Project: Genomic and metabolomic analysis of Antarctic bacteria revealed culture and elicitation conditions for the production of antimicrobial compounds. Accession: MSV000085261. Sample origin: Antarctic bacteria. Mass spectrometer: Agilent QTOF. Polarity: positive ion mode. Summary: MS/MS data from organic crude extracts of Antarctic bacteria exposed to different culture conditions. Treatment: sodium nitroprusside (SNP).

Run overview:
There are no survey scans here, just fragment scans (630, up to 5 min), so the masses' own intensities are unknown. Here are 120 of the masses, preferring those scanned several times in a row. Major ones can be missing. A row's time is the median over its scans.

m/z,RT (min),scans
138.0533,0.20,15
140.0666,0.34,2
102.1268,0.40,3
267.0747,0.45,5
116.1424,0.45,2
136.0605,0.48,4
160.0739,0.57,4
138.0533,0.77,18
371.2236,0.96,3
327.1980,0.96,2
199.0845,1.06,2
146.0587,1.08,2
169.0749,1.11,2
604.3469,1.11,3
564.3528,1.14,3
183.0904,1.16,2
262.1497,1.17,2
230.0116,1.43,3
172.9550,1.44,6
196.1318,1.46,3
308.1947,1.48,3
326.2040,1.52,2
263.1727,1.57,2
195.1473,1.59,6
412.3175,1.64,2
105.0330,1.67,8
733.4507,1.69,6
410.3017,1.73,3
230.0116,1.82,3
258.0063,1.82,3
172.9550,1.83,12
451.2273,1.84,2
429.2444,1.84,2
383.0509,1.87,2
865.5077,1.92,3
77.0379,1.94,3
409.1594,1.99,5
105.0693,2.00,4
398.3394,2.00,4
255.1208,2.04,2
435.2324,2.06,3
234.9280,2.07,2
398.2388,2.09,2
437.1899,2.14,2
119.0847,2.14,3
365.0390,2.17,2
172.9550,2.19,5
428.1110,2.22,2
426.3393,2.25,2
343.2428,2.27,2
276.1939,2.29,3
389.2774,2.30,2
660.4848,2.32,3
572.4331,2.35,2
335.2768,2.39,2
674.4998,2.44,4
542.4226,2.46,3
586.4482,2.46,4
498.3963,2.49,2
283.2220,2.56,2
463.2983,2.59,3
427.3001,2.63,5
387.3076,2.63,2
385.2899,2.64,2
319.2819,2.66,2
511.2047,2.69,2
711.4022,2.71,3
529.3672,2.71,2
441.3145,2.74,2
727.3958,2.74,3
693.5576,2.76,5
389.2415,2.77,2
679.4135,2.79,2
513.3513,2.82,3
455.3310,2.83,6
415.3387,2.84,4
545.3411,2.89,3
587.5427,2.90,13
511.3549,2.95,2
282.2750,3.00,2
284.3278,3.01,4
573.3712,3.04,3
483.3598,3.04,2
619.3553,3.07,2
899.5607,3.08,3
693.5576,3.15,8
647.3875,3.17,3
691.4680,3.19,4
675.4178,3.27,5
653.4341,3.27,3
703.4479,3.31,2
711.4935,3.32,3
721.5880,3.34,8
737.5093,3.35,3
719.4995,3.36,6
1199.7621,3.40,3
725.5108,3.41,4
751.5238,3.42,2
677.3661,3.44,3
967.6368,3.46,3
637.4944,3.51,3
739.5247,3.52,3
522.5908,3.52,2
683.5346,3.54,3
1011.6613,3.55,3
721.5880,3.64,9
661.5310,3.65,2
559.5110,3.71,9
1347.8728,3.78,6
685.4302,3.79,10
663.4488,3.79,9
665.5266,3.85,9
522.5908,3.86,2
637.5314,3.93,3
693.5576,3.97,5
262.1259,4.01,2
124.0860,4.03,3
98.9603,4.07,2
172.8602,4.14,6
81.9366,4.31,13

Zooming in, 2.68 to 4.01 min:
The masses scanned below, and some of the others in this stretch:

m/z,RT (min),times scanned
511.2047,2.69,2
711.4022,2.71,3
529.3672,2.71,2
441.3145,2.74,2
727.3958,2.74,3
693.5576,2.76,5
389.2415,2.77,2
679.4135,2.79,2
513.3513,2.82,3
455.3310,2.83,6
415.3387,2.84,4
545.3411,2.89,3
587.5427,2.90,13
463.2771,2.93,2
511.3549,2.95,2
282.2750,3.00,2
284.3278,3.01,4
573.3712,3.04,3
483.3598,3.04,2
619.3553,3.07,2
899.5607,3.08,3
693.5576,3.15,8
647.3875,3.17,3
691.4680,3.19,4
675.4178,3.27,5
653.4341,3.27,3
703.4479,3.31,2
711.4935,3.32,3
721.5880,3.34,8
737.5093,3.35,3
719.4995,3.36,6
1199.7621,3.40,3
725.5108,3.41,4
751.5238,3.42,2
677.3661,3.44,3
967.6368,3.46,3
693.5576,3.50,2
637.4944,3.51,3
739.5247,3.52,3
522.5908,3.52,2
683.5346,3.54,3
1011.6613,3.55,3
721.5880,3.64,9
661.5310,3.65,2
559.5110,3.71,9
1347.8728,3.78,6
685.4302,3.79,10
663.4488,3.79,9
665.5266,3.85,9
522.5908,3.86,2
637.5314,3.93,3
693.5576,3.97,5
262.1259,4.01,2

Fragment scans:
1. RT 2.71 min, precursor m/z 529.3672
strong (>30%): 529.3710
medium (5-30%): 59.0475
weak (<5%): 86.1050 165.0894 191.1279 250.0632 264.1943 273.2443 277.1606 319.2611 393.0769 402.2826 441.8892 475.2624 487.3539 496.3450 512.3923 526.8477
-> Neutral losses: C2H2O to 487.3539. By mass alone: 59.0475 C3H7O+.

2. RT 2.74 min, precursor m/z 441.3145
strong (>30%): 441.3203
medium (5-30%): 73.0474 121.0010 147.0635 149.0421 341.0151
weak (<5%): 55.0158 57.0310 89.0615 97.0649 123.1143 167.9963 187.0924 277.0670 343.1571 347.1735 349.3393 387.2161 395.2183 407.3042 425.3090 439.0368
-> Reads as siloxane background ion. A better scan would help confirm this. Confidence 0.93.

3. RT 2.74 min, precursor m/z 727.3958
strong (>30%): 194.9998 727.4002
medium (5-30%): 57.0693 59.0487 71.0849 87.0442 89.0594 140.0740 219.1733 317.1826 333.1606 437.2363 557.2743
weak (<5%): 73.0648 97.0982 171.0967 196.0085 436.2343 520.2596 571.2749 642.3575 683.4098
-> Neutral losses: CO2 to 683.4098. By mass alone: 89.0594 C4H9O2+, 87.0442 C4H7O2+, 71.0849 C5H11+, 59.0487 C3H7O+, 57.0693 C4H9+.

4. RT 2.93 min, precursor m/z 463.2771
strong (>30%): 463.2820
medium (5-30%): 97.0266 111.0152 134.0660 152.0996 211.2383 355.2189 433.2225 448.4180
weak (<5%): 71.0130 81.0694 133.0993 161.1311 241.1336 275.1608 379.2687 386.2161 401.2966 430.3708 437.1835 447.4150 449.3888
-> By mass alone: 71.0130 C3H3O2+.

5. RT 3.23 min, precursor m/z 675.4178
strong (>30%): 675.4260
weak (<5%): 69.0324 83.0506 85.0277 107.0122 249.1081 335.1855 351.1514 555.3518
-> Ion formula probably C40H60NaO7+. A better scan would help confirm this. Confidence 0.76.
Annotated peaks:
m/z 85.0277 C4H5O2+
m/z 249.1081 C12H18NaO4+
m/z 335.1855 C19H27O5+
m/z 675.4260 C40H60NaO7+ (precursor)

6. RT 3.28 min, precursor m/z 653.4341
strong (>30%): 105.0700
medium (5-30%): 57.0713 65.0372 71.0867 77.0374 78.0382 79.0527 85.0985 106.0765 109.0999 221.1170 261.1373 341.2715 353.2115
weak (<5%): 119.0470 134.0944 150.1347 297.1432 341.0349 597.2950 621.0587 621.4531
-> Ion formula probably C40H61O7+. Another ion of the same compound would help confirm this. Confidence 0.52.
Annotated peaks:
m/z 57.0713 C4H9+
m/z 65.0372 C5H5+
m/z 71.0867 C5H11+
m/z 77.0374 C6H5+
m/z 79.0527 C6H7+
m/z 105.0700 C8H9+
m/z 109.0999 C8H13+
m/z 221.1170 C13H17O3+
m/z 353.2115 C23H29O3+

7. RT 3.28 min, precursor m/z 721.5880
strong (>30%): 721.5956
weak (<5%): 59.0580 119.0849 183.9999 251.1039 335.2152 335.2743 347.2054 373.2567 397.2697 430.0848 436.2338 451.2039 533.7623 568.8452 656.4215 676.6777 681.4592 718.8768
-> Ion formula probably C51H77O2+. A better scan would help confirm this.

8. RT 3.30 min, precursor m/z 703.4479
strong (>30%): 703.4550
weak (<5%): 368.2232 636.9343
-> Ion formula probably C42H64NaO7+. A better scan would help confirm this.

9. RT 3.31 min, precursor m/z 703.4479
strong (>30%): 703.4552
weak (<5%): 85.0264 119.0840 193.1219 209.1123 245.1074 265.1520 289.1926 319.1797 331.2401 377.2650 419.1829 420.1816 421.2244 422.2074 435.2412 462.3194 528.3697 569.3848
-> Ion C42H64NaO7+, likely [M+Na]+ of C42H64O7; structure open. A better scan would help confirm this. Confidence 0.74.
Annotated peaks:
m/z 85.0264 C2H6NaO2+
m/z 193.1219 C12H17O2+
m/z 209.1123 C10H18NaO3+
m/z 419.1829 C24H28NaO5+
m/z 421.2244 C23H33O7+
m/z 703.4552 C42H64NaO7+ (precursor)
Chance of each structure for C42H64O7 [M+Na]+:
CCCCCCCCCCCCCCCCCC(=O)OCC(O)C1OC(c2ccc(C)c(C)c2)OC2COC(c3ccc(C)c(C)c3)OC21: 35%
none of these: 65%

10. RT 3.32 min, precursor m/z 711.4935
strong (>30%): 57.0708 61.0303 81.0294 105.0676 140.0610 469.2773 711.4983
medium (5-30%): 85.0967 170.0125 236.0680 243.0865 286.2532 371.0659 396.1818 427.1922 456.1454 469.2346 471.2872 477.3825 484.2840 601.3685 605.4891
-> By mass alone: 57.0708 C4H9+.

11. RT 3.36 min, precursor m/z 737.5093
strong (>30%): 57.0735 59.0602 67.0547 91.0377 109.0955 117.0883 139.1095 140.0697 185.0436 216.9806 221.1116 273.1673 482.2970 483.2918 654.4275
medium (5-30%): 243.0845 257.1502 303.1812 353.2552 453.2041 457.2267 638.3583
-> By mass alone: 91.0377 C3H7O3+, 67.0547 C5H7+, 59.0602 C2H7N2+.

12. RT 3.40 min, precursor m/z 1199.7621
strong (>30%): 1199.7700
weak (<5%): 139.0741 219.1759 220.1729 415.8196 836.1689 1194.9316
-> Ion formula probably C73H108NaO12+. A better scan would help confirm this.

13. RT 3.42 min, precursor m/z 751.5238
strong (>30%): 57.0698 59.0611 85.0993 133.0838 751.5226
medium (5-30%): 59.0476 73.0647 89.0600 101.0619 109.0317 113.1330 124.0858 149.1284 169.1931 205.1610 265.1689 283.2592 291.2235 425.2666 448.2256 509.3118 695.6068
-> By mass alone: 169.1931 C12H25+, 113.1330 C8H17+, 89.0600 C4H9O2+, 85.0993 C6H13+, 59.0611 C2H7N2+, 59.0476 C3H7O+, 57.0698 C4H9+.

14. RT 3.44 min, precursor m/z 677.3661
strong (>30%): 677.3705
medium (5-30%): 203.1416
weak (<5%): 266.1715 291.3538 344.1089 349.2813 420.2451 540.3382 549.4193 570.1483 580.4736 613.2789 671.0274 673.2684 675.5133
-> Ion formula probably C41H49N4O5+. A better scan would help confirm this.

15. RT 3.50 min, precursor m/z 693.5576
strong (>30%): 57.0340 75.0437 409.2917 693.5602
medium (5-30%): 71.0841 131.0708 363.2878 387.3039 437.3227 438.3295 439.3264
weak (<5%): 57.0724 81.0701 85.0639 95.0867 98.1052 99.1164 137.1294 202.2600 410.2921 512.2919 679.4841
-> Ion C40H78NaO7+, likely [M+Na]+ of C40H78O7; structure open. Confidence 0.77.
Annotated peaks:
m/z 57.0340 C3H5O+
m/z 71.0841 C5H11+
m/z 75.0437 C3H7O2+
m/z 81.0701 C6H9+
m/z 85.0639 C5H9O+
m/z 95.0867 C7H11+
m/z 99.1164 C7H15+
m/z 131.0708 C6H11O3+
m/z 409.2917 C22H42NaO5+
m/z 437.3227 C24H46NaO5+
m/z 693.5602 C40H78NaO7+ (precursor)

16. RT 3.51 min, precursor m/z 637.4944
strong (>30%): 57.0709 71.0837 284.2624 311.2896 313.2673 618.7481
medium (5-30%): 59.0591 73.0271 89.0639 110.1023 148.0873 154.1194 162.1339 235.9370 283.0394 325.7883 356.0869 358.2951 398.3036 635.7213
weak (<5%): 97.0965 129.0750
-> By mass alone: 73.0271 C3H5O2+, 71.0837 C5H11+, 59.0591 C2H7N2+, 57.0709 C4H9+.

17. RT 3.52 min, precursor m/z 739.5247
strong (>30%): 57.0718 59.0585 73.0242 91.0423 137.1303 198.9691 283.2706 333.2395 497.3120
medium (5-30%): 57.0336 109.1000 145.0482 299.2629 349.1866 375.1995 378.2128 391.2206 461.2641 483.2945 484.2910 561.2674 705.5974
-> Ion formula probably C44H71N2O7+. Another ion of the same compound would help confirm this. Confidence 0.52.
Annotated peaks:
m/z 57.0336 C3H5O+
m/z 59.0585 C2H7N2+
m/z 109.1000 C8H13+
m/z 145.0482 C6H9O4+
m/z 283.2706 C17H35N2O+
m/z 391.2206 C21H31N2O5+
m/z 461.2641 C25H37N2O6+

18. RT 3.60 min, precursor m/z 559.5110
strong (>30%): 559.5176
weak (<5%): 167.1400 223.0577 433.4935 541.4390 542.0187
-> Ion formula C34H68N2NaO2+; adduct and structure open. Another ion of the same compound would help confirm this.

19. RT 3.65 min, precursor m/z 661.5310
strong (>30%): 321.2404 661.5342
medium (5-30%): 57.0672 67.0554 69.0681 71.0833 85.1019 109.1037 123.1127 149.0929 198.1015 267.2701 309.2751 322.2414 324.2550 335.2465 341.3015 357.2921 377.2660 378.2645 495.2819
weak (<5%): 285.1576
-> Ion formula probably C39H74NaO6+. A better scan would help confirm this. Confidence 0.73.
Annotated peaks:
m/z 67.0554 C5H7+
m/z 69.0681 C5H9+
m/z 85.1019 C6H13+
m/z 149.0929 C8H14NaO+
m/z 341.3015 C21H41O3+
m/z 377.2660 C21H38NaO4+
m/z 661.5342 C39H74NaO6+ (precursor)

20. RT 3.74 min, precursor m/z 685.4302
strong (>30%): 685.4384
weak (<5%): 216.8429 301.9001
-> Ion formula C42H63NaO4P+; adduct and structure open. Another ion of the same compound would help confirm this.

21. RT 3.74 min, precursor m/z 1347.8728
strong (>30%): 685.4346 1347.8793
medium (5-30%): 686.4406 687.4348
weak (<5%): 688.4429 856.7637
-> Ion formula C84H126NaO8P2+; adduct and structure open. Another ion of the same compound would help confirm this. Some main peaks are unassigned, so the spectrum may be mixed.

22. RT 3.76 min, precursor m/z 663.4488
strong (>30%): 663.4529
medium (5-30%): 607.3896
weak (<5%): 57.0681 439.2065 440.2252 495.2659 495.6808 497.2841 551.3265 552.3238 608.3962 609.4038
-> Formula C42H63O4P, ion [M+H]+. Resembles Tris(2,4-di-tert-butylphenyl)phosphate (CC(C)(C)c1ccc(OP(=O)(Oc2ccc(C(C)(C)C)cc2C(C)(C)C)Oc2ccc(C(C)(C)C)cc2C(C)(C)C)c(C(C)(C)C)c1) but not peak for peak; possibly an isomer.
Annotated peaks:
m/z 495.2659 C30H40O4P+ (loss of C12H24)
m/z 551.3265 C34H48O4P+ (loss of C8H16)
m/z 607.3896 C38H56O4P+ (loss of C4H8)
m/z 609.4038 C38H58O4P+ (loss of C4H6)
m/z 663.4529 C42H64O4P+ (precursor)

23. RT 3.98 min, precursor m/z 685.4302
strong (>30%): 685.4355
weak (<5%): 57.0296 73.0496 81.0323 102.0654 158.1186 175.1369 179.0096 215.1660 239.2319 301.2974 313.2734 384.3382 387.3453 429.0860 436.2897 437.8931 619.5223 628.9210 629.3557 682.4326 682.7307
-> This mass peaks at the same time as that of scan 22, and the two masses fit one molecule, C42H63O4P, as [M+H]+ there and [M+Na]+ here. So this ion is probably C42H63NaO4P+.

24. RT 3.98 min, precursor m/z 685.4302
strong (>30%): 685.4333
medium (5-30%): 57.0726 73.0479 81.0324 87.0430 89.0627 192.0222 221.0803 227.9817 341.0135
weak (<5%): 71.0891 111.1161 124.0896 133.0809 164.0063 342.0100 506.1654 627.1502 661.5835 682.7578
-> This mass peaks at the same time as that of scan 22, and together they fit one molecule, C42H63O4P, as [M+H]+ there and [M+Na]+ here. The ion is then C42H63NaO4P+.

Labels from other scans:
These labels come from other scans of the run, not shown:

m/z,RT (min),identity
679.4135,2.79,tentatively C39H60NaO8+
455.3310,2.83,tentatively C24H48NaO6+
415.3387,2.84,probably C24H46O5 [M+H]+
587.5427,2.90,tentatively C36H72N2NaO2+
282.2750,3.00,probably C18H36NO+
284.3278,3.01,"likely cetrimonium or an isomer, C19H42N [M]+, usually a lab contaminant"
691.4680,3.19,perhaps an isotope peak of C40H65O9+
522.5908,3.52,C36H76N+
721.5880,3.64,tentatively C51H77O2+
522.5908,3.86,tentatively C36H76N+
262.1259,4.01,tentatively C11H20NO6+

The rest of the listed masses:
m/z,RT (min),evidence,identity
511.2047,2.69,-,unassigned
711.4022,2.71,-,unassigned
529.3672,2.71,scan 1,unassigned
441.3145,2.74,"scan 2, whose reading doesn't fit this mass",unassigned
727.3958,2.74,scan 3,unassigned
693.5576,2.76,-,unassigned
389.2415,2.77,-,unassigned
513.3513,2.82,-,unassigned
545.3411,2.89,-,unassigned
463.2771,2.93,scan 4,unassigned
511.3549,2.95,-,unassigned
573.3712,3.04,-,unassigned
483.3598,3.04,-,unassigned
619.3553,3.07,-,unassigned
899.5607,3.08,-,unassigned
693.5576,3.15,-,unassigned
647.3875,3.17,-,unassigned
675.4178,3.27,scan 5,tentatively C40H60NaO7+
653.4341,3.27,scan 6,tentatively C40H61O7+
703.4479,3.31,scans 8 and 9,probably C42H64O7 [M+Na]+
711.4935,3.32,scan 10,unassigned
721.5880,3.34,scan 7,tentatively C51H77O2+
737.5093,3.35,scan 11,unassigned
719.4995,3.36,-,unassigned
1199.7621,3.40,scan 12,tentatively C73H108NaO12+
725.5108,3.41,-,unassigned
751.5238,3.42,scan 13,unassigned
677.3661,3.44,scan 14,tentatively C41H49N4O5+
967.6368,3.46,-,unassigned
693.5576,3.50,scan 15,probably C40H78O7 [M+Na]+
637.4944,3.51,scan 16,unassigned
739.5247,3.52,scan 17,tentatively C44H71N2O7+
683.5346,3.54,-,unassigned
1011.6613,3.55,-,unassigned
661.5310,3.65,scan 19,tentatively C39H74NaO6+
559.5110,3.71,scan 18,probably C34H68N2NaO2+
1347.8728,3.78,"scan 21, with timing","probably [2M+Na]+ of the molecule that gives 663.4488 (tentatively Tris(2,4-di-tert-butylphenyl)phosphate or an isomer), usually a lab contaminant"
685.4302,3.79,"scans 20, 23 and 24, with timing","probably [M+Na]+ of the molecule that gives 663.4488 (tentatively Tris(2,4-di-tert-butylphenyl)phosphate or an isomer), usually a lab contaminant"
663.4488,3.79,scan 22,"tentatively Tris(2,4-di-tert-butylphenyl)phosphate or an isomer, C42H63O4P [M+H]+, usually a lab contaminant"
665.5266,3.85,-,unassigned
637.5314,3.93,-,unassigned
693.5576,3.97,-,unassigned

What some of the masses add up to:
- At 3.79 min, 3 masses probably come from one molecule, tentatively Tris(2,4-di-tert-butylphenyl)phosphate or an isomer (C42H63O4P), usually a lab contaminant: 663.4488 [M+H]+, 685.4302 [M+Na]+ and 1347.8728 [2M+Na]+.